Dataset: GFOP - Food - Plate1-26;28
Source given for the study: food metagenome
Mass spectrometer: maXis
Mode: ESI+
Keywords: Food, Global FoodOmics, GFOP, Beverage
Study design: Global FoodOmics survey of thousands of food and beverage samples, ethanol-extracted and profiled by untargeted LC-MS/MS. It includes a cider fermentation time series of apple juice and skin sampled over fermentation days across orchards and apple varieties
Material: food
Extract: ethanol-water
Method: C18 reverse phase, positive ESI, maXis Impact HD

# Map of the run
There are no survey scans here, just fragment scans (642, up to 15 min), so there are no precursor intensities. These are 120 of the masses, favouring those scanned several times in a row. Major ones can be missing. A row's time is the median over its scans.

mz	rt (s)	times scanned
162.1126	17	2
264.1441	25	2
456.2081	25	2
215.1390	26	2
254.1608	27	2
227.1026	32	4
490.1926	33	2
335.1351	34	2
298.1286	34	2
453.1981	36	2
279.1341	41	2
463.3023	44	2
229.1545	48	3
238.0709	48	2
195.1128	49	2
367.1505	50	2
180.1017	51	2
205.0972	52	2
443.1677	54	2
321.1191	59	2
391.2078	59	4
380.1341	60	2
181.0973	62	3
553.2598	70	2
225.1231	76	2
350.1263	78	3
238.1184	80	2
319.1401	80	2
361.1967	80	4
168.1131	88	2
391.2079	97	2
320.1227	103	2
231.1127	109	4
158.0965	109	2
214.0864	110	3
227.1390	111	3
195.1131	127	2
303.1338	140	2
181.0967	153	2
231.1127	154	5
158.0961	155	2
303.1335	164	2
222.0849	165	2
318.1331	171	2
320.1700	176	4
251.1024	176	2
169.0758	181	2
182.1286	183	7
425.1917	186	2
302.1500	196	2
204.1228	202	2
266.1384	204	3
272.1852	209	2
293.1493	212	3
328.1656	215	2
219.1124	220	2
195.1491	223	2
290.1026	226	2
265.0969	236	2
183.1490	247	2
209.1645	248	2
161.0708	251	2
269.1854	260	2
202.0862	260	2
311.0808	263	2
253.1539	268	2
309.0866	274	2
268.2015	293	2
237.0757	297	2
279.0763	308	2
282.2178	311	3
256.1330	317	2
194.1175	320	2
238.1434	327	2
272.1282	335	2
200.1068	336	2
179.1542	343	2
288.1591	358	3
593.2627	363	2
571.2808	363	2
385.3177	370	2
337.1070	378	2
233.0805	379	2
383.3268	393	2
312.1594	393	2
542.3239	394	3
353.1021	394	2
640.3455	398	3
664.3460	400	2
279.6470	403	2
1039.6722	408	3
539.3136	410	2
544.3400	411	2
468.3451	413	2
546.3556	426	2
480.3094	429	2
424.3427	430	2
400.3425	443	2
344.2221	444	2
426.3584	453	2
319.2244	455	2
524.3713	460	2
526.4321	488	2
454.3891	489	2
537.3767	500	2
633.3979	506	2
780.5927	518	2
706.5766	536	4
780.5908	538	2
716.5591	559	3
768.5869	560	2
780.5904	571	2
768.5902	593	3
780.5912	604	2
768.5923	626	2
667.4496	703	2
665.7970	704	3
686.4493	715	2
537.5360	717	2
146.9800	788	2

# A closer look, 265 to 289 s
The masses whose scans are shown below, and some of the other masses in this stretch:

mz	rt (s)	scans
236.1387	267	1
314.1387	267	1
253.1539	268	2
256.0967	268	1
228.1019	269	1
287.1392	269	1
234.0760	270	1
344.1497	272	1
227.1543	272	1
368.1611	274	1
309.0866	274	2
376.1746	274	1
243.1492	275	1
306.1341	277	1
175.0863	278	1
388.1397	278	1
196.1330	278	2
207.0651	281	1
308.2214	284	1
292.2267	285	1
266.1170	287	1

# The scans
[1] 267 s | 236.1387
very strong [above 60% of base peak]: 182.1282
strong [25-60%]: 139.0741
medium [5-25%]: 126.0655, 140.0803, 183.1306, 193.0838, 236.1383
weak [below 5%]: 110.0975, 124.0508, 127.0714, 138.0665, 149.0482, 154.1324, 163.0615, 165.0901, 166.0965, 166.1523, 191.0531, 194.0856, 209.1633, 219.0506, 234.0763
Formula candidates: C12H18N3O2+ 0.14.

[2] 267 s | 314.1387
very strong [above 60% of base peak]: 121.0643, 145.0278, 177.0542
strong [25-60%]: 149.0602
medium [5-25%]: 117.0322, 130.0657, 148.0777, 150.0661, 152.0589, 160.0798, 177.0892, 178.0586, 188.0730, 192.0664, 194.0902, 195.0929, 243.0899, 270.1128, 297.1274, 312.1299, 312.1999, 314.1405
Composition C18H20NO4+; not identified further. Class: Phenols.
Peak formulas, by exact mass:
- 314.1405 precursor
- 270.1128 C16H16NO3+ loss of C2H4O
- 192.0664 C10H10NO3+
- 177.0542 C10H9O3+
- 149.0602 C9H9O2+
- 145.0278 C9H5O2+
- 130.0657 C9H8N+
- 121.0643 C8H9O+

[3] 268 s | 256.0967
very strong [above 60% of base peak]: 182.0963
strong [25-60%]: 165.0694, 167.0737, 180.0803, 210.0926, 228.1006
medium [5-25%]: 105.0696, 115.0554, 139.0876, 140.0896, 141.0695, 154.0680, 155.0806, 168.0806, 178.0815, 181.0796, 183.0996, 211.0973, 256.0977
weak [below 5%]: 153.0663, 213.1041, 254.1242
Neutral losses: C2H2O3 to 182.0963. Small ions: 141.0695 C11H9+, 105.0696 C8H9+.

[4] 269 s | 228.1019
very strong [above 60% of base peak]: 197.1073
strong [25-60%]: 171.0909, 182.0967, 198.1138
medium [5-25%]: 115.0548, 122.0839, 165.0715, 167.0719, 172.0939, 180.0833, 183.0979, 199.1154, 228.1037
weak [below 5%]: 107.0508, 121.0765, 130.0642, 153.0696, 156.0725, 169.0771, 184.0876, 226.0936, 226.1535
Ion formula probably C14H14NO2+. Much of the strong signal is not assigned to this ion.

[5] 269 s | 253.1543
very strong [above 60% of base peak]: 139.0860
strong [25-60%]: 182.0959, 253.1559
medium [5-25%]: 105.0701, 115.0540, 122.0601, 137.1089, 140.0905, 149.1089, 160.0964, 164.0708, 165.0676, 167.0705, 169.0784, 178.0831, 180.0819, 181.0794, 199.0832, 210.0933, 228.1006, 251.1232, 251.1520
Ion formula probably C13H21N2O3+.
Peak formulas, by exact mass:
- 182.0959 C13H12N+
- 167.0705 C9H11O3+ loss of C4H10N2
- 164.0708 C9H10NO2+ loss of C4H11NO
- 160.0964 C7H14NO3+ loss of C6H7N
- 139.0860 C7H11N2O+
- 122.0601 C7H8NO+
- 115.0540 C9H7+
- 105.0701 C8H9+

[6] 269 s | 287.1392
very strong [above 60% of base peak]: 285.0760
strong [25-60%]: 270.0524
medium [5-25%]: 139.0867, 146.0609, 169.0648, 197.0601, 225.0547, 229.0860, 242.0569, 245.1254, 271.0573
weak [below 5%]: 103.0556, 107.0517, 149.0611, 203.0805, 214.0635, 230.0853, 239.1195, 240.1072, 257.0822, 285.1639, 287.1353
Ion formula probably C16H19N2O3+. Much of the strong signal is not assigned to this ion.

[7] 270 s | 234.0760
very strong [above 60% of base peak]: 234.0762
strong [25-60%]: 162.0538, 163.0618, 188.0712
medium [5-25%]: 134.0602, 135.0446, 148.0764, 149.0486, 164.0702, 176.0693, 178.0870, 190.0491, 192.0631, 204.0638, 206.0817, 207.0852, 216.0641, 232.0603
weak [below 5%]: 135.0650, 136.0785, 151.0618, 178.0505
Ion formula probably C12H12NO4+.

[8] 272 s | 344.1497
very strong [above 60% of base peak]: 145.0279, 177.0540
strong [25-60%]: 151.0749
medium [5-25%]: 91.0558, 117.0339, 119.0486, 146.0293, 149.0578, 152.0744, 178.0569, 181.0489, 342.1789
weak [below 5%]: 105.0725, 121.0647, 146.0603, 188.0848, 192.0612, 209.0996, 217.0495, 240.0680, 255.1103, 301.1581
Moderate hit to n-feruloyl-3-methoxytyramine, c1cc(O)c(OC)cc1C=CC(O)=NCCc1ccc(O)c(OC)c1; C19H21NO5 as [M+H]+. The formula is firmer than the structure. Class: Phenylpropanoids and polyketides / Cinnamic acids and derivatives.
Peak formulas, by exact mass:
- 177.0540 C10H9O3+
- 151.0749 C9H11O2+
- 145.0279 C9H5O2+
- 119.0486 C8H7O+
- 117.0339 C8H5O+

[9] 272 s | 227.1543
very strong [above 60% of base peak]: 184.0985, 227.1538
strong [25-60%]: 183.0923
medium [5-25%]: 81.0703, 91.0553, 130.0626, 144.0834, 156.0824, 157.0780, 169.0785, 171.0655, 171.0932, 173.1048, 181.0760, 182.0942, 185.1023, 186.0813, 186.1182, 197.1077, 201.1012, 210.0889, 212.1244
Small ions: 81.0703 C6H9+.

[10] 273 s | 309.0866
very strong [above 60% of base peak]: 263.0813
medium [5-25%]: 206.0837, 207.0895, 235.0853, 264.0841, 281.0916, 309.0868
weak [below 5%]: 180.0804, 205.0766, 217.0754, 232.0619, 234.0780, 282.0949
Likely Flazin, O=C(O)c1cc2c([nH]c3ccccc32)c(-c2ccc(CO)o2)n1 (C17H12N2O4, [M+H]+). Class: Harmala alkaloids.
Structure candidates for C17H12N2O4 [M+H]+, most likely first:
- Flazin, O=C(O)c1cc2c([nH]c3ccccc32)c(-c2ccc(CO)o2)n1, p=81%
- something else, p=19%
Peak formulas, by exact mass:
- 309.0868 precursor
- 281.0916 C16H13N2O3+ loss of CO
- 263.0813 C16H11N2O2+ loss of CH2O2
- 206.0837 C14H10N2+•
- 205.0766 C14H9N2+

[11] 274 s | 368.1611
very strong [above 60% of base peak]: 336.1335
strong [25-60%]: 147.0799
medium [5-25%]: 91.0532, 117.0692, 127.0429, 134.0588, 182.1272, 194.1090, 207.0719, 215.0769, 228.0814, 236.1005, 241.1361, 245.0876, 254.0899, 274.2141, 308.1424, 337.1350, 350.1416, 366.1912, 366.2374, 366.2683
C20H22N3O4+; most likely C20H21N3O4 as [M+H]+. No structure assigned.
Peak formulas, by exact mass:
- 336.1335 C19H18N3O3+ loss of CH4O
- 228.0814 C17H10N+
- 147.0799 C10H11O+
- 117.0692 C9H9+

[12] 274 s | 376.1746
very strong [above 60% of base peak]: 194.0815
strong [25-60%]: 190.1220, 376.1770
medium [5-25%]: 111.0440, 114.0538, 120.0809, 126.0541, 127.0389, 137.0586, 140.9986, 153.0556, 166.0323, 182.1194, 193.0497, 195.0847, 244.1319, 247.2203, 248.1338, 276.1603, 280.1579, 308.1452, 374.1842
Small ions: 127.0389 C6H7O3+, 120.0809 C8H10N+, 111.0440 C6H7O2+.

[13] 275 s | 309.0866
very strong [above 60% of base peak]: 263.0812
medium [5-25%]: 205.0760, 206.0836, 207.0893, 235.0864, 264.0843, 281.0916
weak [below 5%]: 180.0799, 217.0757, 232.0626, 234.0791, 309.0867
Likely Flazin, O=C(O)c1cc2c([nH]c3ccccc32)c(-c2ccc(CO)o2)n1 (C17H12N2O4, [M+H]+). Class: Harmala alkaloids.
Structure candidates for C17H12N2O4 [M+H]+, most likely first:
- Flazin, O=C(O)c1cc2c([nH]c3ccccc32)c(-c2ccc(CO)o2)n1, p=81%
- something else, p=19%
Peak formulas, by exact mass:
- 309.0867 precursor
- 281.0916 C16H13N2O3+ loss of CO
- 263.0812 C16H11N2O2+ loss of CH2O2
- 235.0864 C15H11N2O+ loss of C2H2O3
- 206.0836 C14H10N2+•
- 205.0760 C14H9N2+

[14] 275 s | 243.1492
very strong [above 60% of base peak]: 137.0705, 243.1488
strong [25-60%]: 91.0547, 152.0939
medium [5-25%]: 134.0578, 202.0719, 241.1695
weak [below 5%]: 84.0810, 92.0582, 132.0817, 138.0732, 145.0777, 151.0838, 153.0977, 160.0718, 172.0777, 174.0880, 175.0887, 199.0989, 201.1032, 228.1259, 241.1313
Formula candidates: C15H19N2O+ 0.82. Top candidate: [M+H]+ of C15H18N2O. If C15H19N2O+: peaks explained: 201.1032 C12H13N2O+, 137.0705 C7H9N2O+, 132.0817 C9H10N+, 91.0547 C7H7+, 84.0810 C5H10N+.

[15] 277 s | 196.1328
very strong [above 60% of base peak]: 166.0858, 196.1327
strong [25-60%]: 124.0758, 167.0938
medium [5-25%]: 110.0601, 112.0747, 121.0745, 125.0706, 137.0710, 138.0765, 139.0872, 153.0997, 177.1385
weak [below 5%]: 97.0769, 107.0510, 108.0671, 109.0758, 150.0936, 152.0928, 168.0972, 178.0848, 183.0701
Composition C11H18NO2+; not identified further.
Peak formulas, by exact mass:
- 196.1327 precursor
- 167.0938 C9H13NO2+•
- 166.0858 C9H12NO2+ loss of C2H6
- 124.0758 C7H10NO+ loss of C4H8O
- 110.0601 C6H8NO+ loss of C5H10O

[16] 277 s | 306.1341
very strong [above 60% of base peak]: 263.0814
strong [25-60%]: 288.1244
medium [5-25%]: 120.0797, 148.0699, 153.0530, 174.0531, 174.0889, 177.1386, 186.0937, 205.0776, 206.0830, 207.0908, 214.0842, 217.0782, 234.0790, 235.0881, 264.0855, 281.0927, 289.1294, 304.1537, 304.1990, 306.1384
Neutral losses: H2O to 288.1244.

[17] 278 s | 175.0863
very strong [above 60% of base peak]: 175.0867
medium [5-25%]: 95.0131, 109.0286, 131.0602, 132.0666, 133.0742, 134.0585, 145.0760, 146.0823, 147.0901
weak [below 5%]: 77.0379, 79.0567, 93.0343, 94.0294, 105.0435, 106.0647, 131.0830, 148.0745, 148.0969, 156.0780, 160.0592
Neutral losses: HCN to 148.0745, CH2O to 145.0760. Small ions: 145.0760 C9H9N2+, 131.0602 C8H7N2+, 106.0647 C7H8N+, 94.0294 C5H4NO+.

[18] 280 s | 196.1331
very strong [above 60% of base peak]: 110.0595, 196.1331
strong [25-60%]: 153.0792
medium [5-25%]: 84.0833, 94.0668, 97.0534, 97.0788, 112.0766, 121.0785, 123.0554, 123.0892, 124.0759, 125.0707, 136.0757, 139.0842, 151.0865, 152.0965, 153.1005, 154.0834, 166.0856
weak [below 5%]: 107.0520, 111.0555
Composition C11H18NO2+; not identified further.
Peak formulas, by exact mass:
- 196.1331 precursor
- 166.0856 C9H12NO2+ loss of C2H6
- 153.0792 C8H11NO2+•
- 136.0757 C8H10NO+ loss of C3H8O
- 124.0759 C7H10NO+ loss of C4H8O
- 112.0766 C6H10NO+ loss of C5H8O
- 110.0595 C6H8NO+ loss of C5H10O

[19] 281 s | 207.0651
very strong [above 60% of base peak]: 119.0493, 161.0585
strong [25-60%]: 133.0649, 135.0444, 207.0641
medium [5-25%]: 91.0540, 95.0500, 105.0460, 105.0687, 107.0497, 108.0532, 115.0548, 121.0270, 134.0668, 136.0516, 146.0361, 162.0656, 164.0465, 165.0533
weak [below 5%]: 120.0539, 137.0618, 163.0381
C11H11O4+; most likely C11H10O4 as [M+H]+. No structure assigned.
Peak formulas, by exact mass:
- 207.0641 precursor
- 164.0465 C9H8O3+•
- 163.0381 C9H7O3+ loss of C2H4O
- 146.0361 C9H6O2+•
- 135.0444 C8H7O2+ loss of C3H4O2
- 133.0649 C9H9O+ loss of C2H2O3
- 119.0493 C8H7O+ loss of C3H4O3
- 115.0548 C9H7+ loss of C2H4O4
- 107.0497 C7H7O+
- 95.0500 C6H7O+
- 91.0540 C7H7+

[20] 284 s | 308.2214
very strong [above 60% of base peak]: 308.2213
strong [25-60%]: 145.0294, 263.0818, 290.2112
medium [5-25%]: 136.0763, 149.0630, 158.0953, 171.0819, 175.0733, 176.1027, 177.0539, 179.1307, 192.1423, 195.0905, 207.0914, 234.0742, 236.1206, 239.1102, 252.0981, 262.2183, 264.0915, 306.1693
Ion formula probably C18H30NO3+.

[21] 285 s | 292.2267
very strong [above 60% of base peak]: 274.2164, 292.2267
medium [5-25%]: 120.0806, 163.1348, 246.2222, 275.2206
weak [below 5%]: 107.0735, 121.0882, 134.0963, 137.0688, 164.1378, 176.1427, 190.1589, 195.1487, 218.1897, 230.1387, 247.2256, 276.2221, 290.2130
C18H30NO2+; most likely C18H29NO2 as [M+H]+. No structure assigned.
Peak formulas, by exact mass:
- 292.2267 precursor
- 274.2164 C18H28NO+ loss of H2O
- 246.2222 C17H28N+ loss of CH2O2
- 176.1427 C12H18N+
- 163.1348 C11H17N+•
- 120.0806 C8H10N+

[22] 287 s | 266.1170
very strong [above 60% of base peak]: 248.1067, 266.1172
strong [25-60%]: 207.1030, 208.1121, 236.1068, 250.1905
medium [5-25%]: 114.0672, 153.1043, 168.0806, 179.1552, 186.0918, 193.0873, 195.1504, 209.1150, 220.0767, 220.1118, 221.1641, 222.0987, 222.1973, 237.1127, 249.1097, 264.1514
Ion formula probably C17H16NO2+.
Peak formulas, by exact mass:
- 266.1172 precursor
- 248.1067 C17H14NO+ loss of H2O
- 236.1068 C16H14NO+ loss of CH2O
- 220.1118 C16H14N+ loss of CH2O2
- 220.0767 C15H10NO+ loss of C2H6O
- 208.1121 C15H14N+ loss of C2H2O2
- 186.0918 C12H12NO+ loss of C5H4O
- 168.0806 C12H10N+ loss of C5H6O2

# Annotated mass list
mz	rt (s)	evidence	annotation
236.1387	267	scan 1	not assigned
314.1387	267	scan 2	C18H20NO4+
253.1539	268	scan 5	tentatively C13H21N2O3+
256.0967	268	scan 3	not assigned
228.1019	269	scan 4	tentatively C14H14NO2+ (the spectrum may be mixed)
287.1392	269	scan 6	tentatively C16H19N2O3+ (the spectrum may be mixed)
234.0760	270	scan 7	tentatively C12H12NO4+
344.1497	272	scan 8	tentatively n-feruloyl-3-methoxytyramine or an isomer, C19H21NO5 [M+H]+
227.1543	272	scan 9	not assigned
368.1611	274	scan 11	probably C20H21N3O4 [M+H]+
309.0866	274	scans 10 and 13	likely Flazin, C17H12N2O4 [M+H]+
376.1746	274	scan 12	not assigned
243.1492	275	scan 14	not assigned
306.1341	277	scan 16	not assigned
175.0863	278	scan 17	not assigned
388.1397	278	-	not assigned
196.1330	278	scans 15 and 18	C11H18NO2+
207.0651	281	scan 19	probably C11H10O4 [M+H]+
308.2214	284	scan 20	tentatively C18H30NO3+
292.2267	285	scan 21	probably C18H29NO2 [M+H]+
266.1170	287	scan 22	tentatively C17H16NO2+